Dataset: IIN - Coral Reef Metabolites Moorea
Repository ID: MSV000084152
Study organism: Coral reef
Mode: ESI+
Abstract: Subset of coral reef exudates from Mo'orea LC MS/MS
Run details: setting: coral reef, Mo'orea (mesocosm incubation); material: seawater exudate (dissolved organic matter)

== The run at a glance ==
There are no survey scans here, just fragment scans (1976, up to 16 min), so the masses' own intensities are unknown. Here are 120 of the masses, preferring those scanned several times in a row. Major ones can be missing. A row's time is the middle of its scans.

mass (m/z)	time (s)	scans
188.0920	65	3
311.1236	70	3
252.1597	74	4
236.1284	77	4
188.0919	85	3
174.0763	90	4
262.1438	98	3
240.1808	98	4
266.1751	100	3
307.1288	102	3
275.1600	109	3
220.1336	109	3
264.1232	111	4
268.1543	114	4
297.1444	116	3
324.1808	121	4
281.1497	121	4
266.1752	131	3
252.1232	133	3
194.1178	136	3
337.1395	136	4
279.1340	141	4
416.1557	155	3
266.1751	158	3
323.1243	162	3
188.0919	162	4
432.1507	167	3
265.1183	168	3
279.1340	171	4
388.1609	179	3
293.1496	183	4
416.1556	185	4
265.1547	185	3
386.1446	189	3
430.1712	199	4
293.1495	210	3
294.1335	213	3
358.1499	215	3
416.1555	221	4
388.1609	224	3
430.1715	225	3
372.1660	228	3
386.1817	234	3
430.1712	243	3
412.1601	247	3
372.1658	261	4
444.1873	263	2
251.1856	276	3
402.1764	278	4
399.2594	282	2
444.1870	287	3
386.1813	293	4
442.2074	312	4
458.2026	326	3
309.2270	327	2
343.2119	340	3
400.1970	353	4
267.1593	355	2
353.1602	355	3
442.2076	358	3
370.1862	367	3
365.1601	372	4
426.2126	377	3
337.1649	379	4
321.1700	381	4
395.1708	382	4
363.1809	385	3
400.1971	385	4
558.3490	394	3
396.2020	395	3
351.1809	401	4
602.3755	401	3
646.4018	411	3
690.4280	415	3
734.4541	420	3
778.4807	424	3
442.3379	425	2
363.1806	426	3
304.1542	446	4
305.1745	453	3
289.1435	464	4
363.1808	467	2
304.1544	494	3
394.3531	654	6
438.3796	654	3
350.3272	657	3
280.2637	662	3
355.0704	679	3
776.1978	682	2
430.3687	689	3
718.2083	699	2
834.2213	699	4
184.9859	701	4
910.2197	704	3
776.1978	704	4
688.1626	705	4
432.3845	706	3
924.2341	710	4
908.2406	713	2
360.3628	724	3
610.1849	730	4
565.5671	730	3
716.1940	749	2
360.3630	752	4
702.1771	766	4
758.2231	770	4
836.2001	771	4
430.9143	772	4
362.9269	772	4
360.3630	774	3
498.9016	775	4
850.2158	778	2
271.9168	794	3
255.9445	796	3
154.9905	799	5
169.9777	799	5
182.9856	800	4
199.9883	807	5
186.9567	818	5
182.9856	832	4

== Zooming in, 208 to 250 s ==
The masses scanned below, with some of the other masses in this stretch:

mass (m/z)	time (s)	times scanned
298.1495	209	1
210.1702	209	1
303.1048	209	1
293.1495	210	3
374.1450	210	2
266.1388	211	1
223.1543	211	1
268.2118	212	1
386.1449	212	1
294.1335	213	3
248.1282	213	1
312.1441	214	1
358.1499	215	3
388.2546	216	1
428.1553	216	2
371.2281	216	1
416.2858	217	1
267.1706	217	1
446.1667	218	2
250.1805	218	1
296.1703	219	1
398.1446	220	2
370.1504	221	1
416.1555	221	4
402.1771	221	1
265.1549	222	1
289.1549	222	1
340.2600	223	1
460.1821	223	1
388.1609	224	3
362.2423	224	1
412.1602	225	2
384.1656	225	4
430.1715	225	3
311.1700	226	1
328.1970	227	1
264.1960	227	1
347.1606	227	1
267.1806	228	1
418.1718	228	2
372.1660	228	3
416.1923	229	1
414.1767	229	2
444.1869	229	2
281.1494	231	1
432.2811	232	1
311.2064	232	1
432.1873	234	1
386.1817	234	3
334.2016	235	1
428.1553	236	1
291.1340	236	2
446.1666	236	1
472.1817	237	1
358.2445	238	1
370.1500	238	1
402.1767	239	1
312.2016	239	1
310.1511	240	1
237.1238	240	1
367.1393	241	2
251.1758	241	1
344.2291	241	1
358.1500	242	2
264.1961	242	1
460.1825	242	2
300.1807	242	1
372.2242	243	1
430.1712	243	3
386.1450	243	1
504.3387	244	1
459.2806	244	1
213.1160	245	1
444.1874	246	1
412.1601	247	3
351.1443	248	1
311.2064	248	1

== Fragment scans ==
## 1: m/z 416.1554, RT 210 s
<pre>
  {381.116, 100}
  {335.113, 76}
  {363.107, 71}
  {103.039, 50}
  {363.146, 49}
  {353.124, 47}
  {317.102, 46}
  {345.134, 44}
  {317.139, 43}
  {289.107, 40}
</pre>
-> C18H26NO10+; most likely C18H22O10 as [M+NH4]+. No structure assigned. Estimated probability 0.98.
Annotated peaks:
- 103.039 = C4H7O3+
- 289.107 = C16H17O5+
- 317.102 = C17H17O6+
- 335.113 = C17H19O7+
- 353.124 = C17H21O8+
- 363.107 = C18H19O8+

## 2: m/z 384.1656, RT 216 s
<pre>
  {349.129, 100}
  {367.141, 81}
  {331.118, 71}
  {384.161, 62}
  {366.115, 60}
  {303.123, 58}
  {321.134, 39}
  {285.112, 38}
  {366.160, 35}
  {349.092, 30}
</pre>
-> Losses from the precursor: H2O + NH3 to 349.129. Formula: undetermined. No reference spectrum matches.

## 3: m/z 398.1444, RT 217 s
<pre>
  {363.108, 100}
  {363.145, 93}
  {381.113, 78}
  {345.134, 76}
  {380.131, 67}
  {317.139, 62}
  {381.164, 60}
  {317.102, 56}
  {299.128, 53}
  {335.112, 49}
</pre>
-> Composition C18H24NO9+; not identified further. Estimated probability 0.95.
Annotated peaks:
- 317.102 = C17H17O6+
- 335.112 = C17H19O7+
- 363.108 = C18H19O8+

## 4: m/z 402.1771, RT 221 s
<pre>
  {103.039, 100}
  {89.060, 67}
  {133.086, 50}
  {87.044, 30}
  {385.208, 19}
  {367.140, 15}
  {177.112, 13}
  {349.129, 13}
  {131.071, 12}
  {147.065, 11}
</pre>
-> Tentative composition C18H28NO9+. Estimated probability 0.60.
Annotated peaks:
- 87.044 = C4H7O2+
- 89.060 = C4H9O2+
- 103.039 = C4H7O3+
- 131.071 = C6H11O3+
- 133.086 = C6H13O3+
- 147.065 = C6H11O4+
- 177.112 = C8H17O4+
- 349.129 = C18H21O7+
- 367.140 = C18H23O8+

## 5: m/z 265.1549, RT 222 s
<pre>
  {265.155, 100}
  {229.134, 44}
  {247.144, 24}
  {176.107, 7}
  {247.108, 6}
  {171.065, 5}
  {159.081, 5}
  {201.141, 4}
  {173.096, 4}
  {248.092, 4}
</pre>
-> Composition C14H21N2O3+; not identified further. Estimated probability 0.99.
Annotated peaks:
- 159.081 = C11H11O+
- 173.096 = C12H13O+
- 176.107 = C11H14NO+
- 229.134 = C14H17N2O+
- 247.144 = C14H19N2O2+
- 265.155 = C14H21N2O3+ (precursor)

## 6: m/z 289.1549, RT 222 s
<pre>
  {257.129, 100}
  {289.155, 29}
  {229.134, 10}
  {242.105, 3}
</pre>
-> [M+H]+ of C16H20N2O3; best candidate, uncertain: COC(=O)c1ccc(C)cc1C1=NC(C)(C(C)C)C(=O)N1. Estimated probability 0.62.
Annotated peaks:
- 229.134 = C14H17N2O+
- 257.129 = C15H17N2O2+
- 289.155 = C16H21N2O3+ (precursor)
Chance of each structure for C16H20N2O3 [M+H]+:
- 62% COC(=O)c1ccc(C)cc1C1=NC(C)(C(C)C)C(=O)N1
- 16% Imazamethabenz methyl (meta), COC(=O)c1cc(C)ccc1C1=NC(C)(C(C)C)C(=O)N1
- 6% Rollipyrrole, C=CC1=C(C)C(=O)NC1(C=C1NC(=O)C(CC)=C1C)OC
- 4% CCC1=C(C)C(=O)NC1=Cc1[nH]c(C)c(C(=O)OC)c1C
- 12% none of these

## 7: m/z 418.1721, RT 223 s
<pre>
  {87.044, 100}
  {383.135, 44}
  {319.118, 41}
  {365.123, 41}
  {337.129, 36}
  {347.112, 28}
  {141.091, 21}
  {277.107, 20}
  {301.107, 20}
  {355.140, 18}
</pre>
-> C18H28NO10+; most likely C18H24O10 as [M+NH4]+. No structure assigned. Estimated probability 0.89.
Annotated peaks:
- 87.044 = C4H7O2+
- 141.091 = C8H13O2+
- 277.107 = C15H17O5+
- 301.107 = C17H17O5+
- 319.118 = C17H19O6+
- 337.129 = C17H21O7+
- 347.112 = C18H19O7+
- 355.140 = C17H23O8+
- 365.123 = C18H21O8+
- 383.135 = C18H23O9+

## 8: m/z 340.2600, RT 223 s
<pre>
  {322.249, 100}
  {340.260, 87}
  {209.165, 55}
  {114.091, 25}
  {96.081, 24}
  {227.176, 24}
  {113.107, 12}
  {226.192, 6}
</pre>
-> Likely O=C1CCCCCNC(=O)CCCCCNC(=O)CCCCCN1 (C18H33N3O3, [M+H]+). Estimated probability 0.75. Class: Lactams.
Annotated peaks:
- 96.081 = C6H10N+
- 113.107 = C6H13N2+
- 114.091 = C6H12NO+
- 209.165 = C12H21N2O+
- 226.192 = C12H24N3O+
- 227.176 = C12H23N2O2+
- 322.249 = C18H32N3O2+
- 340.260 = C18H34N3O3+ (precursor)
Chance of each structure for C18H33N3O3 [M+H]+:
- 75% O=C1CCCCCNC(=O)CCCCCNC(=O)CCCCCN1
- 25% none of these

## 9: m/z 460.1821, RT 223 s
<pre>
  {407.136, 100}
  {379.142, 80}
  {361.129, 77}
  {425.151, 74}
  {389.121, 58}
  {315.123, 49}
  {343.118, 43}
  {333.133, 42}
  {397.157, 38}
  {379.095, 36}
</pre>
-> Composition C20H30NO11+; not identified further. Estimated probability 0.99.
Annotated peaks:
- 315.123 = C18H19O5+
- 333.133 = C18H21O6+
- 343.118 = C19H19O6+
- 361.129 = C19H21O7+
- 407.136 = C20H23O9+

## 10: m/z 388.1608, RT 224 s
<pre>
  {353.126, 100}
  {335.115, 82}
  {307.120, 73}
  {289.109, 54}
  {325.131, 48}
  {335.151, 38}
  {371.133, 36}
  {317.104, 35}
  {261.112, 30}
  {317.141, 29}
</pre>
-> Composition C17H26NO9+; not identified further. A better scan would help confirm this.

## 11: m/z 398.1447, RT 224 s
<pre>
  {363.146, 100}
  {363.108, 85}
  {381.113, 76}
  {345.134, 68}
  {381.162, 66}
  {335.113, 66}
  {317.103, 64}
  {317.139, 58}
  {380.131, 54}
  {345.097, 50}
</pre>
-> Composition C18H24NO9+; not identified further. Estimated probability 0.95.
Annotated peaks:
- 317.103 = C17H17O6+
- 335.113 = C17H19O7+
- 345.097 = C18H17O7+
- 363.108 = C18H19O8+

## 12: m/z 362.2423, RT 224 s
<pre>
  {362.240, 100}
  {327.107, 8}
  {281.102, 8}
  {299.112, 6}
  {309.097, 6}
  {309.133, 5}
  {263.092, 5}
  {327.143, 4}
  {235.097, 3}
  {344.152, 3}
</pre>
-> Elutes with scan 8, and together they fit one molecule, C18H33N3O3, as [M+H]+ there and [M+Na]+ here. Going by this scan only: Formula: undetermined. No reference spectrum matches.

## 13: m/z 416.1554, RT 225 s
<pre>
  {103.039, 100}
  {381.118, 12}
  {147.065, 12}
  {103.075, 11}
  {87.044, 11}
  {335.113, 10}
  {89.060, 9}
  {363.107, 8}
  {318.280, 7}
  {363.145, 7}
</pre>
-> C18H26NO10+; most likely C18H22O10 as [M+NH4]+. No structure assigned. Estimated probability 0.87.
Annotated peaks:
- 87.044 = C4H7O2+
- 89.060 = C4H9O2+
- 103.039 = C4H7O3+
- 103.075 = C5H11O2+
- 147.065 = C6H11O4+
- 335.113 = C17H19O7+
- 363.107 = C18H19O8+
- 381.118 = C18H21O9+

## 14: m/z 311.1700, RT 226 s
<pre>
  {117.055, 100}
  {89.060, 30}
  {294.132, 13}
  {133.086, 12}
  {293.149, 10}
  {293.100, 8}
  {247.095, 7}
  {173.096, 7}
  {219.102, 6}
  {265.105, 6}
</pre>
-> Tentatively COC(=O)COCCOCCOCCOCCOCCO or a related isomer (C13H26O8, [M+H]+). Estimated probability 0.51.
Annotated peaks:
- 89.060 = C4H9O2+
- 117.055 = C5H9O3+
- 133.086 = C6H13O3+
Chance of each structure for C13H26O8 [M+H]+:
- 21% COC(=O)COCCOCCOCCOCCOCCO
- 79% none of these

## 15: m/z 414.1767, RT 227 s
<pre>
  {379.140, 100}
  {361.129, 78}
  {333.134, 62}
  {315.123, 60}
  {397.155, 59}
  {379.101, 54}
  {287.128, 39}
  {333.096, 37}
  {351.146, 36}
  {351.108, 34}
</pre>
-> Losses from the precursor: H2O + NH3 to 379.140. Formula candidates: C19H28NO9+, score 0.43. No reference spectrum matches.

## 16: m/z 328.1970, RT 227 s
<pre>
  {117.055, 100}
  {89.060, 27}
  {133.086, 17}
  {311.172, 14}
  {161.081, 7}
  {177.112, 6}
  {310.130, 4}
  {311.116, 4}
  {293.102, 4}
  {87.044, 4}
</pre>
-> Elutes with scan 14, and together they fit one molecule, C13H26O8, as [M+H]+ there and [M+NH4]+ here. Tentatively COC(=O)COCCOCCOCCOCCOCCO or a related isomer (C13H26O8, [M+NH4]+). Estimated probability 0.52.
Annotated peaks:
- 89.060 = C4H9O2+
- 117.055 = C5H9O3+
- 133.086 = C6H13O3+
- 161.081 = C7H13O4+
- 177.112 = C8H17O4+
Chance of each structure for C13H26O8 [M+NH4]+:
- 24% COC(=O)COCCOCCOCCOCCOCCO
- 76% none of these

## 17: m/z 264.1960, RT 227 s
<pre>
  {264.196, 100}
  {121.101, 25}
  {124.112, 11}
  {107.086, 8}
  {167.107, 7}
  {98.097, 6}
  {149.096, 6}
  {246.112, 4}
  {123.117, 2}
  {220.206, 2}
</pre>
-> Composition C16H26NO2+; not identified further. Estimated probability 1.00.
Annotated peaks:
- 98.097 = C6H12N+
- 107.086 = C8H11+
- 121.101 = C9H13+
- 123.117 = C9H15+
- 124.112 = C8H14N+
- 149.096 = C10H13O+
- 167.107 = C10H15O2+
- 220.206 = C15H26N+
- 264.196 = C16H26NO2+ (precursor)

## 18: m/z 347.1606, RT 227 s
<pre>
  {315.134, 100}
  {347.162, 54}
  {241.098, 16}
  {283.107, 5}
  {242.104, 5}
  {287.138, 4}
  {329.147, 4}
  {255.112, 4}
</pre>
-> Tentatively COc1cc(-c2nc3c(n2O)C(=O)CC(C)(C)C3)cc(OC)c1OC or a related isomer (C18H22N2O5, [M+H]+). Estimated probability 0.50.
Annotated peaks:
- 241.098 = C14H13N2O2+
- 283.107 = C16H15N2O3+
- 315.134 = C17H19N2O4+
- 347.162 = C18H23N2O5+ (precursor)

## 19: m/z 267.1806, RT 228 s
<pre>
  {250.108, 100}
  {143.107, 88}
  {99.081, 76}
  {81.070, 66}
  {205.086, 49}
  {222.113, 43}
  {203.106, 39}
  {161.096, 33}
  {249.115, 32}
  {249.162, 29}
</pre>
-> Formula: undetermined. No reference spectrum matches.

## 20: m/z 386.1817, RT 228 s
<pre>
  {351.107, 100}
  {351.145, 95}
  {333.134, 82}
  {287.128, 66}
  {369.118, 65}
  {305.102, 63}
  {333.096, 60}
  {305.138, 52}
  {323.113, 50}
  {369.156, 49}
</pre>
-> C18H28NO8+; most likely C18H24O8 as [M+NH4]+. No structure assigned. Estimated probability 0.98.
Annotated peaks:
- 287.128 = C17H19O4+
- 305.102 = C16H17O6+
- 305.138 = C17H21O5+
- 323.113 = C16H19O7+
- 333.134 = C18H21O6+
- 351.145 = C18H23O7+
- 369.156 = C18H25O8+

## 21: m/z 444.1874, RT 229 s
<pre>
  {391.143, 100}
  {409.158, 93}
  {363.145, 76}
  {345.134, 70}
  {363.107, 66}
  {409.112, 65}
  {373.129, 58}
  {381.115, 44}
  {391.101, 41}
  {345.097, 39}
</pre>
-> C20H30NO10+; most likely C20H26O10 as [M+NH4]+. No structure assigned. Estimated probability 0.99.
Annotated peaks:
- 345.097 = C18H17O7+
- 345.134 = C19H21O6+
- 363.107 = C18H19O8+
- 363.145 = C19H23O7+
- 373.129 = C20H21O7+

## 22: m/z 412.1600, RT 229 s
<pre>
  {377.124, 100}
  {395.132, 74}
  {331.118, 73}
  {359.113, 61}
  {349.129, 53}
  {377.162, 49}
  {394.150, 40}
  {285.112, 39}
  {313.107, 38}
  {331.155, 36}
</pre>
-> Composition C19H26NO9+; not identified further. Estimated probability 0.99.
Annotated peaks:
- 285.112 = C17H17O4+
- 313.107 = C18H17O5+
- 331.118 = C18H19O6+
- 349.129 = C18H21O7+
- 359.113 = C19H19O7+
- 377.124 = C19H21O8+
- 394.150 = C19H24NO8+

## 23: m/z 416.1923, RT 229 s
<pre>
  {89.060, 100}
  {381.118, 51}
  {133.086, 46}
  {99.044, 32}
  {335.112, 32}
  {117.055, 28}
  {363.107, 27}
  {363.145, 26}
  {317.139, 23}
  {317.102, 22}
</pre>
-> C19H30NO9+; most likely C19H26O9 as [M+NH4]+. No structure assigned. A better scan would help confirm this. Estimated probability 0.79.
Annotated peaks:
- 89.060 = C4H9O2+
- 99.044 = C5H7O2+
- 117.055 = C5H9O3+
- 133.086 = C6H13O3+
- 317.102 = C17H17O6+
- 317.139 = C18H21O5+
- 335.112 = C17H19O7+
- 363.145 = C19H23O7+

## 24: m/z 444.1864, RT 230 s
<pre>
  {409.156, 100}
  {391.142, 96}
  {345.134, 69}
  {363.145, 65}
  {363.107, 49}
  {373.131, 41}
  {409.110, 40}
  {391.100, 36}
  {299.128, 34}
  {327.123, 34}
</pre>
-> C20H30NO10+; most likely C20H26O10 as [M+NH4]+. No structure assigned. Estimated probability 0.98.
Annotated peaks:
- 299.128 = C18H19O4+
- 327.123 = C19H19O5+
- 345.134 = C19H21O6+
- 363.107 = C18H19O8+
- 363.145 = C19H23O7+

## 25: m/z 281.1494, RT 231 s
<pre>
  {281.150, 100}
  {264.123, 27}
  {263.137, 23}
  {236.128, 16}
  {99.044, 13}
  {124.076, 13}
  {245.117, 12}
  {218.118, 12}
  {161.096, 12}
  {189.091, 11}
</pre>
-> Tentative composition C14H21N2O4+. Estimated probability 0.89.
Annotated peaks:
- 99.044 = C5H7O2+
- 124.076 = C7H10NO+
- 161.096 = C11H13O+
- 189.091 = C12H13O2+
- 218.118 = C13H16NO2+
- 236.128 = C13H18NO3+
- 264.123 = C14H18NO4+
- 281.150 = C14H21N2O4+ (precursor)

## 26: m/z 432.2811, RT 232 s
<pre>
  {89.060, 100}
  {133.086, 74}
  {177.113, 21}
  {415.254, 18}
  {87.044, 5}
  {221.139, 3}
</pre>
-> Likely Nonaethylene glycol, OCCOCCOCCOCCOCCOCCOCCOCCOCCO (C18H38O10, [M+NH4]+). Estimated probability 0.88. Class: Organooxygen compounds.
Annotated peaks:
- 87.044 = C4H7O2+
- 89.060 = C4H9O2+ (*CCOCCO)
- 133.086 = C6H13O3+ (*CCOCCOCCO)
- 177.113 = C8H17O4+ (*CCOCCOCCOCCO)
- 415.254 = C18H39O10+
Chance of each structure for C18H38O10 [M+NH4]+:
- 88% Nonaethylene glycol, OCCOCCOCCOCCOCCOCCOCCOCCOCCO
- 12% none of these

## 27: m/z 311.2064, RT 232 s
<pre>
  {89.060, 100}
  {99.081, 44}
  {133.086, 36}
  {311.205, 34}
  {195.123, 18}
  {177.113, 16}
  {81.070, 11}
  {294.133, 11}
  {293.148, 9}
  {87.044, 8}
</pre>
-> C14H31O7+; most likely C14H30O7 as [M+H]+. No structure assigned. Estimated probability 0.96.
Annotated peaks:
- 81.070 = C6H9+
- 87.044 = C4H7O2+
- 89.060 = C4H9O2+
- 99.081 = C6H11O+
- 133.086 = C6H13O3+
- 177.113 = C8H17O4+
- 195.123 = C8H19O5+
- 311.205 = C14H31O7+ (precursor)
Chance of each structure for C14H30O7 [M+H]+:
- 23% CCC(CO)(CO)COCCOCCOCCOCCO
- 77% none of these

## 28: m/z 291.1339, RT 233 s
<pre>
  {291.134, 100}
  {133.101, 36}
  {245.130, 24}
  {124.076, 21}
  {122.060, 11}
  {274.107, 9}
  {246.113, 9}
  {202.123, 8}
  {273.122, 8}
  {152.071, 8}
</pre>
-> Composition C15H19N2O4+; not identified further. Estimated probability 0.99.
Annotated peaks:
- 122.060 = C7H8NO+
- 124.076 = C7H10NO+
- 133.101 = C10H13+
- 152.071 = C8H10NO2+
- 202.123 = C13H16NO+
- 246.113 = C14H16NO3+
- 274.107 = C15H16NO4+
- 291.134 = C15H19N2O4+ (precursor)

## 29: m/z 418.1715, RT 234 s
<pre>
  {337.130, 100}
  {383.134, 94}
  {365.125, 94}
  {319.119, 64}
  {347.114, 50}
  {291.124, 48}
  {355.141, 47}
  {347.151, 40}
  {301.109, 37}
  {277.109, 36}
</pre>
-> C18H28NO10+; most likely C18H24O10 as [M+NH4]+. No structure assigned. Estimated probability 0.92.
Annotated peaks:
- 291.124 = C16H19O5+
- 319.119 = C17H19O6+
- 337.130 = C17H21O7+
- 347.114 = C18H19O7+
- 355.141 = C17H23O8+
- 365.125 = C18H21O8+
- 383.134 = C18H23O9+

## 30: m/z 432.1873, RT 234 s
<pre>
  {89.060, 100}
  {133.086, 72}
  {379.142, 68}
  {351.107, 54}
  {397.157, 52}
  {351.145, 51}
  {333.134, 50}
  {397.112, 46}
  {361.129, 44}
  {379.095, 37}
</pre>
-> Tentative composition C19H30NO10+. A better scan would help confirm this. Estimated probability 0.78.
Annotated peaks:
- 89.060 = C4H9O2+
- 133.086 = C6H13O3+
- 333.134 = C18H21O6+
- 351.107 = C17H19O8+
- 351.145 = C18H23O7+
- 361.129 = C19H21O7+

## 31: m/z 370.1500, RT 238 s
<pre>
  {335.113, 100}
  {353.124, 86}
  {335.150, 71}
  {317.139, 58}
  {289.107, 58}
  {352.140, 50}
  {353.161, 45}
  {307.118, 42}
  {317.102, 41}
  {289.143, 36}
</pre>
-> Composition C17H24NO8+; not identified further. Estimated probability 0.99.
Annotated peaks:
- 289.107 = C16H17O5+
- 307.118 = C16H19O6+
- 317.102 = C17H17O6+
- 335.113 = C17H19O7+
- 352.140 = C17H22NO7+
- 353.124 = C17H21O8+

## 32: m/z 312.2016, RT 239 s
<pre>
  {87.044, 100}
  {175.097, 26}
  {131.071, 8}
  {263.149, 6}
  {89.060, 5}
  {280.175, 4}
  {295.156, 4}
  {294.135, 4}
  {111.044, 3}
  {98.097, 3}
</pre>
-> C13H30NO7+; most likely C13H26O7 as [M+NH4]+. No structure assigned. Estimated probability 0.91.
Annotated peaks:
- 87.044 = C4H7O2+
- 89.060 = C4H9O2+
- 131.071 = C6H11O3+
- 263.149 = C12H23O6+
- 280.175 = C12H26NO6+

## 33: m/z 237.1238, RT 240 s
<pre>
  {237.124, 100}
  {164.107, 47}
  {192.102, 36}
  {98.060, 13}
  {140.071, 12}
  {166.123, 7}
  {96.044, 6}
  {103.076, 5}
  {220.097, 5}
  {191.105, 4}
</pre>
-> Composition C12H17N2O3+; not identified further. Estimated probability 1.00.
Annotated peaks:
- 96.044 = C5H6NO+
- 98.060 = C5H8NO+
- 103.076 = C5H11O2+
- 140.071 = C7H10NO2+
- 164.107 = C10H14NO+
- 166.123 = C10H16NO+
- 192.102 = C11H14NO2+
- 220.097 = C12H14NO3+
- 237.124 = C12H17N2O3+ (precursor)

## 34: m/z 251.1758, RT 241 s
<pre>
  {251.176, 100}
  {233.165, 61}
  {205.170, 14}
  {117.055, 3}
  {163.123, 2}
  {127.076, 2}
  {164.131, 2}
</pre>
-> C14H23N2O2+; most likely C14H22N2O2 as [M+H]+. No structure assigned. Estimated probability 0.98.
Annotated peaks:
- 205.170 = C13H21N2+
- 233.165 = C14H21N2O+
- 251.176 = C14H23N2O2+ (precursor)

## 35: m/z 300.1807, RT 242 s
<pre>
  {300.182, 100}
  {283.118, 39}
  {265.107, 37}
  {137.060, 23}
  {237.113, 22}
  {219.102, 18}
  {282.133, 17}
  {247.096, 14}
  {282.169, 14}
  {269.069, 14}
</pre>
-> Composition C15H26NO5+; not identified further. Estimated probability 0.91.
Annotated peaks:
- 137.060 = C8H9O2+
- 219.102 = C13H15O3+
- 237.113 = C13H17O4+
- 282.169 = C15H24NO4+
- 300.182 = C15H26NO5+ (precursor)

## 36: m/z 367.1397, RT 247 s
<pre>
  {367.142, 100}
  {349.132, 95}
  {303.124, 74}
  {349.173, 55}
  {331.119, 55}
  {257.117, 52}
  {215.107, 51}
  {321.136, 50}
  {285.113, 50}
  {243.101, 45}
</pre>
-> Losses from the precursor: 2 H2O to 331.119, CH2O2 + H2O to 303.124. Formula: undetermined. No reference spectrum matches.

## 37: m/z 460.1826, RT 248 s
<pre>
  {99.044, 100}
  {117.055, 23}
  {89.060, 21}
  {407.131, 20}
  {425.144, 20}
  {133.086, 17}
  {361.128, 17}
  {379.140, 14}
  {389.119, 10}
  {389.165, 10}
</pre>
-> C20H30NO11+; most likely C20H26O11 as [M+NH4]+. No structure assigned. A better scan would help confirm this. Estimated probability 0.81.
Annotated peaks:
- 89.060 = C4H9O2+
- 99.044 = C5H7O2+
- 117.055 = C5H9O3+
- 133.086 = C6H13O3+
- 361.128 = C19H21O7+
- 379.140 = C19H23O8+
- 425.144 = C20H25O10+

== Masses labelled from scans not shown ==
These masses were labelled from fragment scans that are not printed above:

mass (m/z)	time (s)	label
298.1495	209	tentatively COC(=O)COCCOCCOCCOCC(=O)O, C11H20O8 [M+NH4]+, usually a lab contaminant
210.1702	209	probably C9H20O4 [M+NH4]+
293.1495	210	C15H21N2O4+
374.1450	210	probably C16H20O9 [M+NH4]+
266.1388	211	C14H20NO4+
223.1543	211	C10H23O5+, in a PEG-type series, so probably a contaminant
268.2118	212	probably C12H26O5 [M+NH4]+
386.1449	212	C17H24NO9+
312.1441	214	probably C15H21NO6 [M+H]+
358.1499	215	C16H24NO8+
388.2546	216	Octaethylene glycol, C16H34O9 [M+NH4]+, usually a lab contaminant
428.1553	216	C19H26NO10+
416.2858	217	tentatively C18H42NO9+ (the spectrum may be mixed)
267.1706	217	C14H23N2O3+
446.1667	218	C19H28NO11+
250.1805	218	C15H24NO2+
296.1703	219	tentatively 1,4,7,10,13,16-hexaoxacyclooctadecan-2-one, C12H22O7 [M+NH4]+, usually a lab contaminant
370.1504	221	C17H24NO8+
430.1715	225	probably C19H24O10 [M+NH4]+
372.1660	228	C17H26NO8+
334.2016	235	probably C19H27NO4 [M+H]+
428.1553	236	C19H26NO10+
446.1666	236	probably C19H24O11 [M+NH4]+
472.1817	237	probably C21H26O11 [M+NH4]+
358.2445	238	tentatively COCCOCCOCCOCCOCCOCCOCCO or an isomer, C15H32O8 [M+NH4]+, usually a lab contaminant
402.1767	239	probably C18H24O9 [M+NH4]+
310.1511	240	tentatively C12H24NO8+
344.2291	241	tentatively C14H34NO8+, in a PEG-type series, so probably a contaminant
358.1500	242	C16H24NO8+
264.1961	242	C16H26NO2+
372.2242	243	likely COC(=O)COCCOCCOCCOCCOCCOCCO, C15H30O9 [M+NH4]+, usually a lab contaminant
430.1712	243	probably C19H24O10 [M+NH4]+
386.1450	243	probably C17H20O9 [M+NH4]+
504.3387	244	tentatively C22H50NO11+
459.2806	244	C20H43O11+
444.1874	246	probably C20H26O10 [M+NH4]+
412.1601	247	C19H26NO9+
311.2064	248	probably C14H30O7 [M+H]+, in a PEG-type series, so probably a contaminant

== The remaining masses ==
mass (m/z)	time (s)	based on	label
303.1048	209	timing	probably [M+Na]+ of the molecule that gives 298.1495 (tentatively COC(=O)COCCOCCOCCOCC(=O)O), usually a lab contaminant
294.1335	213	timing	probably [M+H-H2O]+ of the molecule that gives 312.1441 (C15H21NO6)
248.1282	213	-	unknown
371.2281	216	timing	probably [M+H]+ of the molecule that gives 388.2546 (Octaethylene glycol), usually a lab contaminant
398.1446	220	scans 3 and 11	C18H24NO9+
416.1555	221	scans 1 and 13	probably C18H22O10 [M+NH4]+
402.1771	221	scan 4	tentatively C18H28NO9+
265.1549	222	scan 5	C14H21N2O3+
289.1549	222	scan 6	tentatively COC(=O)c1ccc(C)cc1C1=NC(C)(C(C)C)C(=O)N1, C16H20N2O3 [M+H]+
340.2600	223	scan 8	likely O=C1CCCCCNC(=O)CCCCCNC(=O)CCCCCN1, C18H33N3O3 [M+H]+, usually a lab contaminant
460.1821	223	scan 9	C20H30NO11+
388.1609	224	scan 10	probably C17H26NO9+
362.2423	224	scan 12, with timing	probably [M+Na]+ of the molecule that gives 340.2600 (likely O=C1CCCCCNC(=O)CCCCCNC(=O)CCCCCN1), usually a lab contaminant
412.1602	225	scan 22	C19H26NO9+
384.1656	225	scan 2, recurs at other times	unknown (perhaps background, or a peak's tail)
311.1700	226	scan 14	tentatively COC(=O)COCCOCCOCCOCCOCCO or an isomer, C13H26O8 [M+H]+, usually a lab contaminant
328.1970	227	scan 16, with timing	probably [M+NH4]+ of the molecule that gives 311.1700 (tentatively COC(=O)COCCOCCOCCOCCOCCO or an isomer), usually a lab contaminant
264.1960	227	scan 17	C16H26NO2+
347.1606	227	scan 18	tentatively COc1cc(-c2nc3c(n2O)C(=O)CC(C)(C)C3)cc(OC)c1OC or an isomer, C18H22N2O5 [M+H]+
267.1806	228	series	probably a PEG-type polymer or detergent, in a series with steps of C2H4O
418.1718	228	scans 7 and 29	probably C18H24O10 [M+NH4]+
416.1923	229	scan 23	probably C19H26O9 [M+NH4]+
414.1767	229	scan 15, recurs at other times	unknown (perhaps background, or a peak's tail)
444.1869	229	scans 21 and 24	probably C20H26O10 [M+NH4]+
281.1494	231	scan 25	tentatively C14H21N2O4+
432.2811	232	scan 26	likely Nonaethylene glycol, C18H38O10 [M+NH4]+, usually a lab contaminant
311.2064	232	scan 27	probably C14H30O7 [M+H]+, in a PEG-type series, so probably a contaminant
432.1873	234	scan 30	tentatively C19H30NO10+
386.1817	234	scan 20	probably C18H24O8 [M+NH4]+
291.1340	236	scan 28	C15H19N2O4+
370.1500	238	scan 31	C17H24NO8+
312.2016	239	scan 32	probably C13H26O7 [M+NH4]+
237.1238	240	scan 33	C12H17N2O3+
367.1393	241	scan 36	unknown
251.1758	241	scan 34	probably C14H22N2O2 [M+H]+
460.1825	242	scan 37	probably C20H26O11 [M+NH4]+
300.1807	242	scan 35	C15H26NO5+
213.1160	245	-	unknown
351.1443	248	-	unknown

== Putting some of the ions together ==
- At 209 s, 2 masses probably come from one molecule, tentatively COC(=O)COCCOCCOCCOCC(=O)O (C11H20O8), usually a lab contaminant: 298.1495 [M+NH4]+ and 303.1048 [M+Na]+.
- At 214 s, 2 masses probably come from one molecule, C15H21NO6: 312.1441 [M+H]+ and 294.1335 [M+H-H2O]+.
- At 216 s, 2 masses probably come from one molecule, Octaethylene glycol (C16H34O9), usually a lab contaminant: 388.2546 [M+NH4]+ and 371.2281 [M+H]+.
- At 223 s, 2 masses probably come from one molecule, likely O=C1CCCCCNC(=O)CCCCCNC(=O)CCCCCN1 (C18H33N3O3), usually a lab contaminant: 340.2600 [M+H]+ and 362.2423 [M+Na]+.
- At 226 s, 2 masses probably come from one molecule, tentatively COC(=O)COCCOCCOCCOCCOCCO or an isomer (C13H26O8), usually a lab contaminant: 311.1700 [M+H]+ and 328.1970 [M+NH4]+.